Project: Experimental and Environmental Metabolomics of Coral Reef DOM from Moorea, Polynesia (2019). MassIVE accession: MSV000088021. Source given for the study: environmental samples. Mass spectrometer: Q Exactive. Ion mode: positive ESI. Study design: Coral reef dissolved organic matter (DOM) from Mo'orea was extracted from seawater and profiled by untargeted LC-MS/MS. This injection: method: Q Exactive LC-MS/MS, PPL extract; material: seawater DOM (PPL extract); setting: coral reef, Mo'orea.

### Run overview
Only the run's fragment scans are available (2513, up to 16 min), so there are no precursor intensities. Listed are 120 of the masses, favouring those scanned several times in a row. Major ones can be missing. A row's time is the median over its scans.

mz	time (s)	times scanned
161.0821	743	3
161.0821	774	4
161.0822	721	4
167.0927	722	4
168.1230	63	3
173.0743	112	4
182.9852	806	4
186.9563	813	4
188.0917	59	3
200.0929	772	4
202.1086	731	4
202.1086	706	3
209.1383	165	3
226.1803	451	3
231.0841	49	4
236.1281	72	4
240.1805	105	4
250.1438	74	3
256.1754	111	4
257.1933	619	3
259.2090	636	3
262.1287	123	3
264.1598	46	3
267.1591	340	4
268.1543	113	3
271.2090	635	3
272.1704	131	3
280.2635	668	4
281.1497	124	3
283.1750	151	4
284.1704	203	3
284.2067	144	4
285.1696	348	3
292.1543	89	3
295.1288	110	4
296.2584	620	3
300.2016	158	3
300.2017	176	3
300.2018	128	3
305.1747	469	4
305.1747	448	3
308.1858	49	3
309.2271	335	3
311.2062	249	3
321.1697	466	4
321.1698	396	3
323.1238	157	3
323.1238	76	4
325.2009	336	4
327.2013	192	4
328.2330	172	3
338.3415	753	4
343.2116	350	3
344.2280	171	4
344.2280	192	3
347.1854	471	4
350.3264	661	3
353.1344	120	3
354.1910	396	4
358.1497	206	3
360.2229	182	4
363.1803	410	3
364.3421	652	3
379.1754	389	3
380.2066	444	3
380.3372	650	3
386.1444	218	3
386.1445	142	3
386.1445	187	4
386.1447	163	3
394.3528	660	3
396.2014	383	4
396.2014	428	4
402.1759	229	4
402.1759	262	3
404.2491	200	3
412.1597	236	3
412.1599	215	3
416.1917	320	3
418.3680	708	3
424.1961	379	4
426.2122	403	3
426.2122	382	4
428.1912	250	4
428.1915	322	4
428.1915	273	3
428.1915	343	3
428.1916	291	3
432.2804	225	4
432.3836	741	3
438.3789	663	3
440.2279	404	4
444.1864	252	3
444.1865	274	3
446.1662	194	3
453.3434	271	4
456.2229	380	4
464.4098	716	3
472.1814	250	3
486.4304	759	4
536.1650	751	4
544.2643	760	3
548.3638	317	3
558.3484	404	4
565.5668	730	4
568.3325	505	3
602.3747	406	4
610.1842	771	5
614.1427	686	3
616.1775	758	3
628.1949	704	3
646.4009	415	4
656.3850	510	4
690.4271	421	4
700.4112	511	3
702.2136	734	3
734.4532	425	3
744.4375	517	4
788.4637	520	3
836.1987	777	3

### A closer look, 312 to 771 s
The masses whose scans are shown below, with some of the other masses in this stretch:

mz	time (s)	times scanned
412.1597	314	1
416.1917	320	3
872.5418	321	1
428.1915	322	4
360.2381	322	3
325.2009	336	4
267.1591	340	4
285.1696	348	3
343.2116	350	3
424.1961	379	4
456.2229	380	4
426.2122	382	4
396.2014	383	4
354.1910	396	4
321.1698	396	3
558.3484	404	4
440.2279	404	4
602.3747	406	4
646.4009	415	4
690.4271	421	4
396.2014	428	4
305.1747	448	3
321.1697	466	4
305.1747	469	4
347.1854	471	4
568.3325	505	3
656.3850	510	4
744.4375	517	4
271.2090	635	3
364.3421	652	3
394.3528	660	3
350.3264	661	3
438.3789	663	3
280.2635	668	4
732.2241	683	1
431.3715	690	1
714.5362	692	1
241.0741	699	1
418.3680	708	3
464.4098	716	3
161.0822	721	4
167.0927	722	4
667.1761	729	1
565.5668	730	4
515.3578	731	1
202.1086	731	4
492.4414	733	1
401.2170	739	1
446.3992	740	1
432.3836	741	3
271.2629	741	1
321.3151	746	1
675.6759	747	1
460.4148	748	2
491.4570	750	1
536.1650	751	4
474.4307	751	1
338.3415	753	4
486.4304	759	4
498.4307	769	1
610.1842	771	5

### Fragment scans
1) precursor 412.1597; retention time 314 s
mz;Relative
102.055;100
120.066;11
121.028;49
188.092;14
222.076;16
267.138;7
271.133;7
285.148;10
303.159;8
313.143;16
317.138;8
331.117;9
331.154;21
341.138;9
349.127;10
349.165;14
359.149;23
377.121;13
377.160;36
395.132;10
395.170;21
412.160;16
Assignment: Best ion formula, uncertain: C19H26NO9+.
Fragment ions: 121.028 C7H5O2+; 188.092 C8H14NO4+; 222.076 C11H12NO4+; 267.138 C18H19O2+; 271.133 C17H19O3+; 285.148 C18H21O3+; 303.159 C18H23O4+; 317.138 C18H21O5+ (loss of CH5NO4); 331.117 C18H19O6+; 349.127 C18H21O7+ (loss of CH5NO2); 412.160 C19H26NO9+ precursor

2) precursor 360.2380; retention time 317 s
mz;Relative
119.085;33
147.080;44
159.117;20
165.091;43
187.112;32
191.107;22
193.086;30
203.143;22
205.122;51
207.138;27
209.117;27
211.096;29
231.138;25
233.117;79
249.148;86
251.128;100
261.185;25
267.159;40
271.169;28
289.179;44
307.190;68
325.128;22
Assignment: Ion C18H34NO6+, likely [M+NH4]+ of C18H30O6; structure open.
Fragment ions: 119.085 C9H11+; 147.080 C10H11O+; 159.117 C12H15+; 165.091 C10H13O2+; 187.112 C13H15O+; 191.107 C12H15O2+; 193.086 C11H13O3+; 231.138 C15H19O2+; 249.148 C15H21O3+; 261.185 C17H25O2+; 267.159 C15H23O4+; 271.169 C18H23O2+; 289.179 C18H25O3+; 307.190 C18H27O4+ (loss of 2 H2O + NH3)

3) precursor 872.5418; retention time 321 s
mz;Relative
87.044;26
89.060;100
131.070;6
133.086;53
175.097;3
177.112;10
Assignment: [M+NH4]+ of C38H78O20, probably OCCOCCOCCOCCOCCOCCOCCOCCOCCOCCOCCOCCOCCOCCOCCOCCOCCOCCOCCO. Class: Organooxygen compounds.
Fragment ions: 87.044 C4H7O2+; 89.060 C4H9O2+ (*CCOCCO); 131.070 C6H11O3+; 133.086 C6H13O3+ (*CCOCCOCCO); 177.112 C8H17O4+ (*CCOCCOCCOCCO)
Structure candidates for C38H78O20 [M+NH4]+, most likely first: OCCOCCOCCOCCOCCOCCOCCOCCOCCOCCOCCOCCOCCOCCOCCOCCOCCOCCOCCO (73%); something else (27%)

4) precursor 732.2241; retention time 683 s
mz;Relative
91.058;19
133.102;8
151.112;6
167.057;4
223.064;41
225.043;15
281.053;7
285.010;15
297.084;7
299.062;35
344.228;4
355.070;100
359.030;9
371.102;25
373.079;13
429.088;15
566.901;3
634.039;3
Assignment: Likely siloxane background ion.

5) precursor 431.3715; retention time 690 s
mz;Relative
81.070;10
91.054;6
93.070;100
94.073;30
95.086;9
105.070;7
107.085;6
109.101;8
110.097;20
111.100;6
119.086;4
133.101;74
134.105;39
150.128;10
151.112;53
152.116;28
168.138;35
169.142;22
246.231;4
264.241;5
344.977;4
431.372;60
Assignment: Composition C28H48NO2+; not identified further. The selected precursor is its M+1 isotope peak.

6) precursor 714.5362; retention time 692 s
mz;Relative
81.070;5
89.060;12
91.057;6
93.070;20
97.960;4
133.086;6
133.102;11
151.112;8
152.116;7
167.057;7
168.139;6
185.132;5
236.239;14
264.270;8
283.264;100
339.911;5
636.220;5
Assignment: Ion C36H76NO12+, likely [M+NH4]+ of C36H72O12; structure open. Class: Fatty Acyls.
Fragment ions: 81.070 C6H9+; 89.060 C4H9O2+; 93.070 C7H9+; 133.086 C6H13O3+; 133.102 C10H13+; 151.112 C10H15O+; 168.139 C10H18NO+; 185.132 C14H17+; 283.264 C18H35O2+
Structure candidates for C36H72O12 [M+NH4]+, most likely first: CCCCCCCCCCCCCCCC(=O)OCCOCCOCCOCCOCCOCCOCCOCCOCCOCCO (51%); something else (49%)

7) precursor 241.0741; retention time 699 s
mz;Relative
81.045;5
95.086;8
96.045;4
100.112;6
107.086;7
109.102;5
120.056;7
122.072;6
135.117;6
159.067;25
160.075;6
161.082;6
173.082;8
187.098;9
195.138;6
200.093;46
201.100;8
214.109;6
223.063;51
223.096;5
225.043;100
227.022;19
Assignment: Likely siloxane background ion.

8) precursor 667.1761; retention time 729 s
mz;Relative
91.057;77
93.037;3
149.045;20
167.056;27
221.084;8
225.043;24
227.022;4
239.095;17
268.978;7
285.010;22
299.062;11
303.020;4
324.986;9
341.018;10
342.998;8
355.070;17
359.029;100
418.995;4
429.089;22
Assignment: Likely siloxane background ion.

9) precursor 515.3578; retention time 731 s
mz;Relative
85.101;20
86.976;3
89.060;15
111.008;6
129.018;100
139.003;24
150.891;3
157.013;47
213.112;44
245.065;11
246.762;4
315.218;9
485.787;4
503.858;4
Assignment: [M+H]+ of C28H50O8, probably Butyryl trihexyl citrate, CCCCCCOC(=O)CC(CC(=O)OCCCCCC)(OC(=O)CCC)C(=O)OCCCCCC. Class: Carboxylic acids and derivatives.
Fragment ions: 85.101 C6H13+ (*CCCCCC); 111.008 C5H3O3+; 129.018 C5H5O4+; 157.013 C6H5O5+; 213.112 C11H17O4+; 245.065 C10H13O7+
Structure candidates for C28H50O8 [M+H]+, most likely first: Butyryl trihexyl citrate, CCCCCCOC(=O)CC(CC(=O)OCCCCCC)(OC(=O)CCC)C(=O)OCCCCCC (81%); something else (19%)

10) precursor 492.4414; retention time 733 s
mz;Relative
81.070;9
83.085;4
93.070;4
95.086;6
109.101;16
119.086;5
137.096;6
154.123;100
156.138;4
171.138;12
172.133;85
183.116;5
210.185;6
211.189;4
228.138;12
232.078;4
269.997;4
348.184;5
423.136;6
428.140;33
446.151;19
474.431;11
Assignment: Best ion formula, uncertain: C31H58NO3+.
Fragment ions: 81.070 C6H9+; 83.085 C6H11+; 95.086 C7H11+; 109.101 C8H13+; 119.086 C9H11+; 137.096 C9H13O+; 154.123 C9H16NO+; 156.138 C9H18NO+; 171.138 C10H19O2+; 172.133 C9H18NO2+; 183.116 C14H15+; 210.185 C13H24NO+; 474.431 C31H56NO2+ (loss of H2O)

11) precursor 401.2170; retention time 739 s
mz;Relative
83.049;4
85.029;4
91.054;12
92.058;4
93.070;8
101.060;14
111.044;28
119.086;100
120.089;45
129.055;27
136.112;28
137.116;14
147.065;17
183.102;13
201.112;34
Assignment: [M+H]+ of C20H32O8; a weak lead is (AA-BD)2 cylic, O=C1CCCCC(=O)OCCCCOC(=O)CCCCC(=O)OCCCCO1 or something close to it.
Fragment ions: 91.054 C7H7+; 93.070 C7H9+; 101.060 C5H9O2+; 111.044 C6H7O2+; 119.086 C9H11+; 129.055 C6H9O3+; 147.065 C6H11O4+; 183.102 C10H15O3+; 201.112 C10H17O4+
Structure candidates for C20H32O8 [M+H]+, most likely first: (AA-BD)2 cylic, O=C1CCCCC(=O)OCCCCOC(=O)CCCCC(=O)OCCCCO1 (18%); CC1OC(=O)CCCCC(=O)OC(C)C(C)OC(=O)CCCCC(=O)OC1C (in silico) (3%); something else (79%)

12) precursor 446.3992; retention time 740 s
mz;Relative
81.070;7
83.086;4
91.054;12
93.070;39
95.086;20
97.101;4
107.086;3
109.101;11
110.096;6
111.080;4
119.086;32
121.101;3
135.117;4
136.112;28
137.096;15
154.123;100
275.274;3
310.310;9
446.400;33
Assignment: Composition C29H52NO2+; not identified further.
Fragment ions: 81.070 C6H9+; 83.086 C6H11+; 91.054 C7H7+; 93.070 C7H9+; 95.086 C7H11+; 109.101 C8H13+; 110.096 C7H12N+; 111.080 C7H11O+; 119.086 C9H11+; 136.112 C9H14N+; 137.096 C9H13O+; 154.123 C9H16NO+; 310.310 C20H40NO+; 446.400 C29H52NO2+ precursor

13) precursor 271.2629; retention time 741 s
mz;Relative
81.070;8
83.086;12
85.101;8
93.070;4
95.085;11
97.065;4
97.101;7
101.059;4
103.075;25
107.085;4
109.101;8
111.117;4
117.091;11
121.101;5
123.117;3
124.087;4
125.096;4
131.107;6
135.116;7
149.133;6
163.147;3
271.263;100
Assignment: Ion C17H35O2+, likely [M+H]+ of C17H34O2; structure open.
Fragment ions: 81.070 C6H9+; 83.086 C6H11+; 85.101 C6H13+; 93.070 C7H9+; 95.085 C7H11+; 97.065 C6H9O+; 97.101 C7H13+; 101.059 C5H9O2+; 103.075 C5H11O2+; 107.085 C8H11+; 109.101 C8H13+; 111.117 C8H15+; 117.091 C6H13O2+; 121.101 C9H13+; 123.117 C9H15+; 125.096 C8H13O+; 131.107 C7H15O2+; 135.116 C10H15+; 149.133 C11H17+; 271.263 C17H35O2+ precursor

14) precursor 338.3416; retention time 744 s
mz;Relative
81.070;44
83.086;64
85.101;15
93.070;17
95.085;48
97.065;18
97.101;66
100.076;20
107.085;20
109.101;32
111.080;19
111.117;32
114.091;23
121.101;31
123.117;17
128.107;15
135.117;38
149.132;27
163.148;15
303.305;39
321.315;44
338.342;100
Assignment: Composition C22H44NO+; not identified further. Class: Fatty Acyls. May be an in-source fragment.
Fragment ions: 81.070 C6H9+; 83.086 C6H11+; 85.101 C6H13+; 93.070 C7H9+; 95.085 C7H11+; 97.065 C6H9O+; 97.101 C7H13+; 100.076 C5H10NO+; 107.085 C8H11+; 109.101 C8H13+; 111.080 C7H11O+; 111.117 C8H15+; 114.091 C6H12NO+; 121.101 C9H13+; 123.117 C9H15+; 128.107 C7H14NO+; 135.117 C10H15+; 149.132 C11H17+; 163.148 C12H19+; 303.305 C22H39+ (loss of H2O + NH3); 321.315 C22H41O+ (loss of NH3); 338.342 C22H44NO+ precursor

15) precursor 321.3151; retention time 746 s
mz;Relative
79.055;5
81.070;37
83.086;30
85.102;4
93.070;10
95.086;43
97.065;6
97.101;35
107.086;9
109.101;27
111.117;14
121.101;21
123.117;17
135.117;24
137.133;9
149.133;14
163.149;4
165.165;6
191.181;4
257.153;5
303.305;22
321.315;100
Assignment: Composition C22H41O+; not identified further. Class: Fatty Acyls. May be an in-source fragment.
Fragment ions: 79.055 C6H7+; 81.070 C6H9+; 83.086 C6H11+; 85.102 C6H13+; 93.070 C7H9+; 95.086 C7H11+; 97.065 C6H9O+; 97.101 C7H13+; 107.086 C8H11+; 109.101 C8H13+; 111.117 C8H15+; 121.101 C9H13+; 123.117 C9H15+; 135.117 C10H15+; 137.133 C10H17+; 149.133 C11H17+; 303.305 C22H39+ (loss of H2O); 321.315 C22H41O+ precursor

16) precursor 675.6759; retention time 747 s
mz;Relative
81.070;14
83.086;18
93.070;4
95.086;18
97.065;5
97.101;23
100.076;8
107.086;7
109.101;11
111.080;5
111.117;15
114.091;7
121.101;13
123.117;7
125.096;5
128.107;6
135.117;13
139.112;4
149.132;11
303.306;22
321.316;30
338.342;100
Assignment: Composition C44H87N2O2+; not identified further. Class: Fatty Acyls.
Fragment ions: 81.070 C6H9+; 83.086 C6H11+; 93.070 C7H9+; 95.086 C7H11+; 97.065 C6H9O+; 97.101 C7H13+; 100.076 C5H10NO+; 107.086 C8H11+; 109.101 C8H13+; 111.080 C7H11O+; 111.117 C8H15+; 114.091 C6H12NO+; 121.101 C9H13+; 123.117 C9H15+; 125.096 C8H13O+; 128.107 C7H14NO+; 135.117 C10H15+; 139.112 C9H15O+; 149.132 C11H17+; 303.306 C22H39+; 321.316 C22H41O+; 338.342 C22H44NO+

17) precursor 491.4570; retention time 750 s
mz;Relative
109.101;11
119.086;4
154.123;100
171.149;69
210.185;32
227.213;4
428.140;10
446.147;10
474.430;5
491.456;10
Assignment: Composition C31H59N2O2+; not identified further.
Fragment ions: 109.101 C8H13+; 154.123 C9H16NO+; 171.149 C9H19N2O+; 210.185 C13H24NO+; 474.430 C31H56NO2+ (loss of NH3); 491.456 C31H59N2O2+ precursor

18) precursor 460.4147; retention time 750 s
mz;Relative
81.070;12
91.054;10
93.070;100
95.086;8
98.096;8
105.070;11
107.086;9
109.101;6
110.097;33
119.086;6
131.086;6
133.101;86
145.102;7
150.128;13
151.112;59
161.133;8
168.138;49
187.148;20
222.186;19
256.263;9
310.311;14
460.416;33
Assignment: Composition C30H54NO2+; not identified further.
Fragment ions: 81.070 C6H9+; 91.054 C7H7+; 93.070 C7H9+; 95.086 C7H11+; 98.096 C6H12N+; 105.070 C8H9+; 107.086 C8H11+; 109.101 C8H13+; 110.097 C7H12N+; 119.086 C9H11+; 131.086 C10H11+; 133.101 C10H13+; 145.102 C11H13+; 150.128 C10H16N+; 151.112 C10H15O+; 161.133 C12H17+; 168.138 C10H18NO+; 187.148 C14H19+; 222.186 C14H24NO+; 256.263 C16H34NO+; 310.311 C20H40NO+; 460.416 C30H54NO2+ precursor

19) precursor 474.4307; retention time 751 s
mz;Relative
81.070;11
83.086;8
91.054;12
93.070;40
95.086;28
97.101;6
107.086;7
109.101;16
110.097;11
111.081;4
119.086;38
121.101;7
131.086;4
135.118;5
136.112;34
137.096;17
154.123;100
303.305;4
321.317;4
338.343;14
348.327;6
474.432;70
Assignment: Best ion formula, uncertain: C31H56NO2+.
Fragment ions: 81.070 C6H9+; 83.086 C6H11+; 91.054 C7H7+; 93.070 C7H9+; 95.086 C7H11+; 97.101 C7H13+; 107.086 C8H11+; 109.101 C8H13+; 110.097 C7H12N+; 119.086 C9H11+; 121.101 C9H13+; 131.086 C10H11+; 135.118 C10H15+; 136.112 C9H14N+; 137.096 C9H13O+; 154.123 C9H16NO+; 303.305 C22H39+; 338.343 C22H44NO+; 348.327 C23H42NO+; 474.432 C31H56NO2+ precursor

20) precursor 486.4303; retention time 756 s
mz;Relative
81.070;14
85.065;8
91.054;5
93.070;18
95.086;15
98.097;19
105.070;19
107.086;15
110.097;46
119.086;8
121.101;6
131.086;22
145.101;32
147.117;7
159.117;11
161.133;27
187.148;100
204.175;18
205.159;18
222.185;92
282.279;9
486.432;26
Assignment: Composition C32H56NO2+; not identified further.
Fragment ions: 81.070 C6H9+; 85.065 C5H9O+; 91.054 C7H7+; 93.070 C7H9+; 95.086 C7H11+; 98.097 C6H12N+; 105.070 C8H9+; 107.086 C8H11+; 110.097 C7H12N+; 119.086 C9H11+; 121.101 C9H13+; 131.086 C10H11+; 145.101 C11H13+; 147.117 C11H15+; 159.117 C12H15+; 161.133 C12H17+; 187.148 C14H19+; 204.175 C14H22N+; 205.159 C14H21O+; 222.185 C14H24NO+; 282.279 C18H36NO+; 486.432 C32H56NO2+ precursor

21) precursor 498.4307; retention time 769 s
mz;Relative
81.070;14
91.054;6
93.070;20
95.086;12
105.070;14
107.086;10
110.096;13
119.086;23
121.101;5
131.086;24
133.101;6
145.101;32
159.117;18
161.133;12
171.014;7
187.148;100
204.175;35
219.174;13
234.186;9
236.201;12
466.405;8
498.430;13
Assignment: Best ion formula, uncertain: C33H56NO2+.
Fragment ions: 81.070 C6H9+; 91.054 C7H7+; 93.070 C7H9+; 95.086 C7H11+; 105.070 C8H9+; 107.086 C8H11+; 110.096 C7H12N+; 119.086 C9H11+; 121.101 C9H13+; 131.086 C10H11+; 133.101 C10H13+; 145.101 C11H13+; 159.117 C12H15+; 161.133 C12H17+; 187.148 C14H19+; 204.175 C14H22N+; 219.174 C15H23O+; 234.186 C15H24NO+; 236.201 C15H26NO+; 466.405 C32H52NO+ (loss of CH4O); 498.430 C33H56NO2+ precursor

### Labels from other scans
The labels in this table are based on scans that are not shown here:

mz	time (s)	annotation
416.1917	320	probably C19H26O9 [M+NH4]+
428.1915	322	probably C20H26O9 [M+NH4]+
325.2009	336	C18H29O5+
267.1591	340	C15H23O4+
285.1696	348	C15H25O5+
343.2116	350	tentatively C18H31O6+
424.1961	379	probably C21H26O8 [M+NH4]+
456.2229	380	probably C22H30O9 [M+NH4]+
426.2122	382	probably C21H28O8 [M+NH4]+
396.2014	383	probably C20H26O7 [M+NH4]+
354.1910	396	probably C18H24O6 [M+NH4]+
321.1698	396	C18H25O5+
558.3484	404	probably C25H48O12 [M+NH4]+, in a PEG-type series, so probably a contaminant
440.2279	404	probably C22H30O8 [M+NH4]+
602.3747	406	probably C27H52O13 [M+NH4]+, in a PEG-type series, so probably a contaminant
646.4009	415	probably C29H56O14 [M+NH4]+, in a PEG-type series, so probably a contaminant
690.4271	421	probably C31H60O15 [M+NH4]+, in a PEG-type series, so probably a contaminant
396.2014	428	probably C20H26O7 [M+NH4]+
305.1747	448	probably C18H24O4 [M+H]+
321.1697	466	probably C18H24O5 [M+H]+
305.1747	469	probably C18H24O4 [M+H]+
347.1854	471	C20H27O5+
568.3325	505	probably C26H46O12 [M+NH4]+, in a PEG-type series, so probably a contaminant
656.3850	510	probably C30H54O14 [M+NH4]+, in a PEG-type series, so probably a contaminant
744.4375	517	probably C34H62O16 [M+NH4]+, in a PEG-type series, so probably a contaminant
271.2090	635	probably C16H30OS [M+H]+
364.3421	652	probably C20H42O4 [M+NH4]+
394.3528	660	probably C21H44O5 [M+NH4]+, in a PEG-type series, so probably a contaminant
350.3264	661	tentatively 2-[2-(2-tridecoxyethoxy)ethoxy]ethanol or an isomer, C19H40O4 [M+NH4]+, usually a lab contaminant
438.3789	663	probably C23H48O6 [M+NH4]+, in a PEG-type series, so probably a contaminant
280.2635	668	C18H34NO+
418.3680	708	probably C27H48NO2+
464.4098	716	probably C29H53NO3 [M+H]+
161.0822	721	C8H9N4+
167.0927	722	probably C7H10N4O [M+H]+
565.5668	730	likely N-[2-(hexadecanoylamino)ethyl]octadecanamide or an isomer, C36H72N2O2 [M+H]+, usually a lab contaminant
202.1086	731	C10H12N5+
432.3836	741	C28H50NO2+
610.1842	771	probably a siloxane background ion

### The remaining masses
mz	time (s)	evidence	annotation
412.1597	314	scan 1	tentatively C19H26NO9+
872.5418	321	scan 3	likely OCCOCCOCCOCCOCCOCCOCCOCCOCCOCCOCCOCCOCCOCCOCCOCCOCCOCCOCCO, C38H78O20 [M+NH4]+, usually a lab contaminant
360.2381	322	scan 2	probably C18H30O6 [M+NH4]+
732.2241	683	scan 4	probably a siloxane background ion
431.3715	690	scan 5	perhaps an isotope peak of C28H48NO2+
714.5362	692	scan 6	probably C36H72O12 [M+NH4]+
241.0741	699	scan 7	probably a siloxane background ion
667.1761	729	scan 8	probably a siloxane background ion
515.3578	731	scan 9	likely Butyryl trihexyl citrate, C28H50O8 [M+H]+, usually a lab contaminant
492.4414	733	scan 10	tentatively C31H58NO3+
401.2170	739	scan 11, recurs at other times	tentatively (AA-BD)2 cylic or an isomer, C20H32O8 [M+H]+, usually a lab contaminant (perhaps background, or a peak's tail)
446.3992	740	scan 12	C29H52NO2+
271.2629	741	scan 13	probably C17H34O2 [M+H]+
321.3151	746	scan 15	C22H41O+
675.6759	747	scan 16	C44H87N2O2+
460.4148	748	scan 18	C30H54NO2+
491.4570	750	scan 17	C31H59N2O2+
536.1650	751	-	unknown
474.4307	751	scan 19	tentatively C31H56NO2+
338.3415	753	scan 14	C22H44NO+
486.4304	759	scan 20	C32H56NO2+
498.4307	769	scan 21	tentatively C33H56NO2+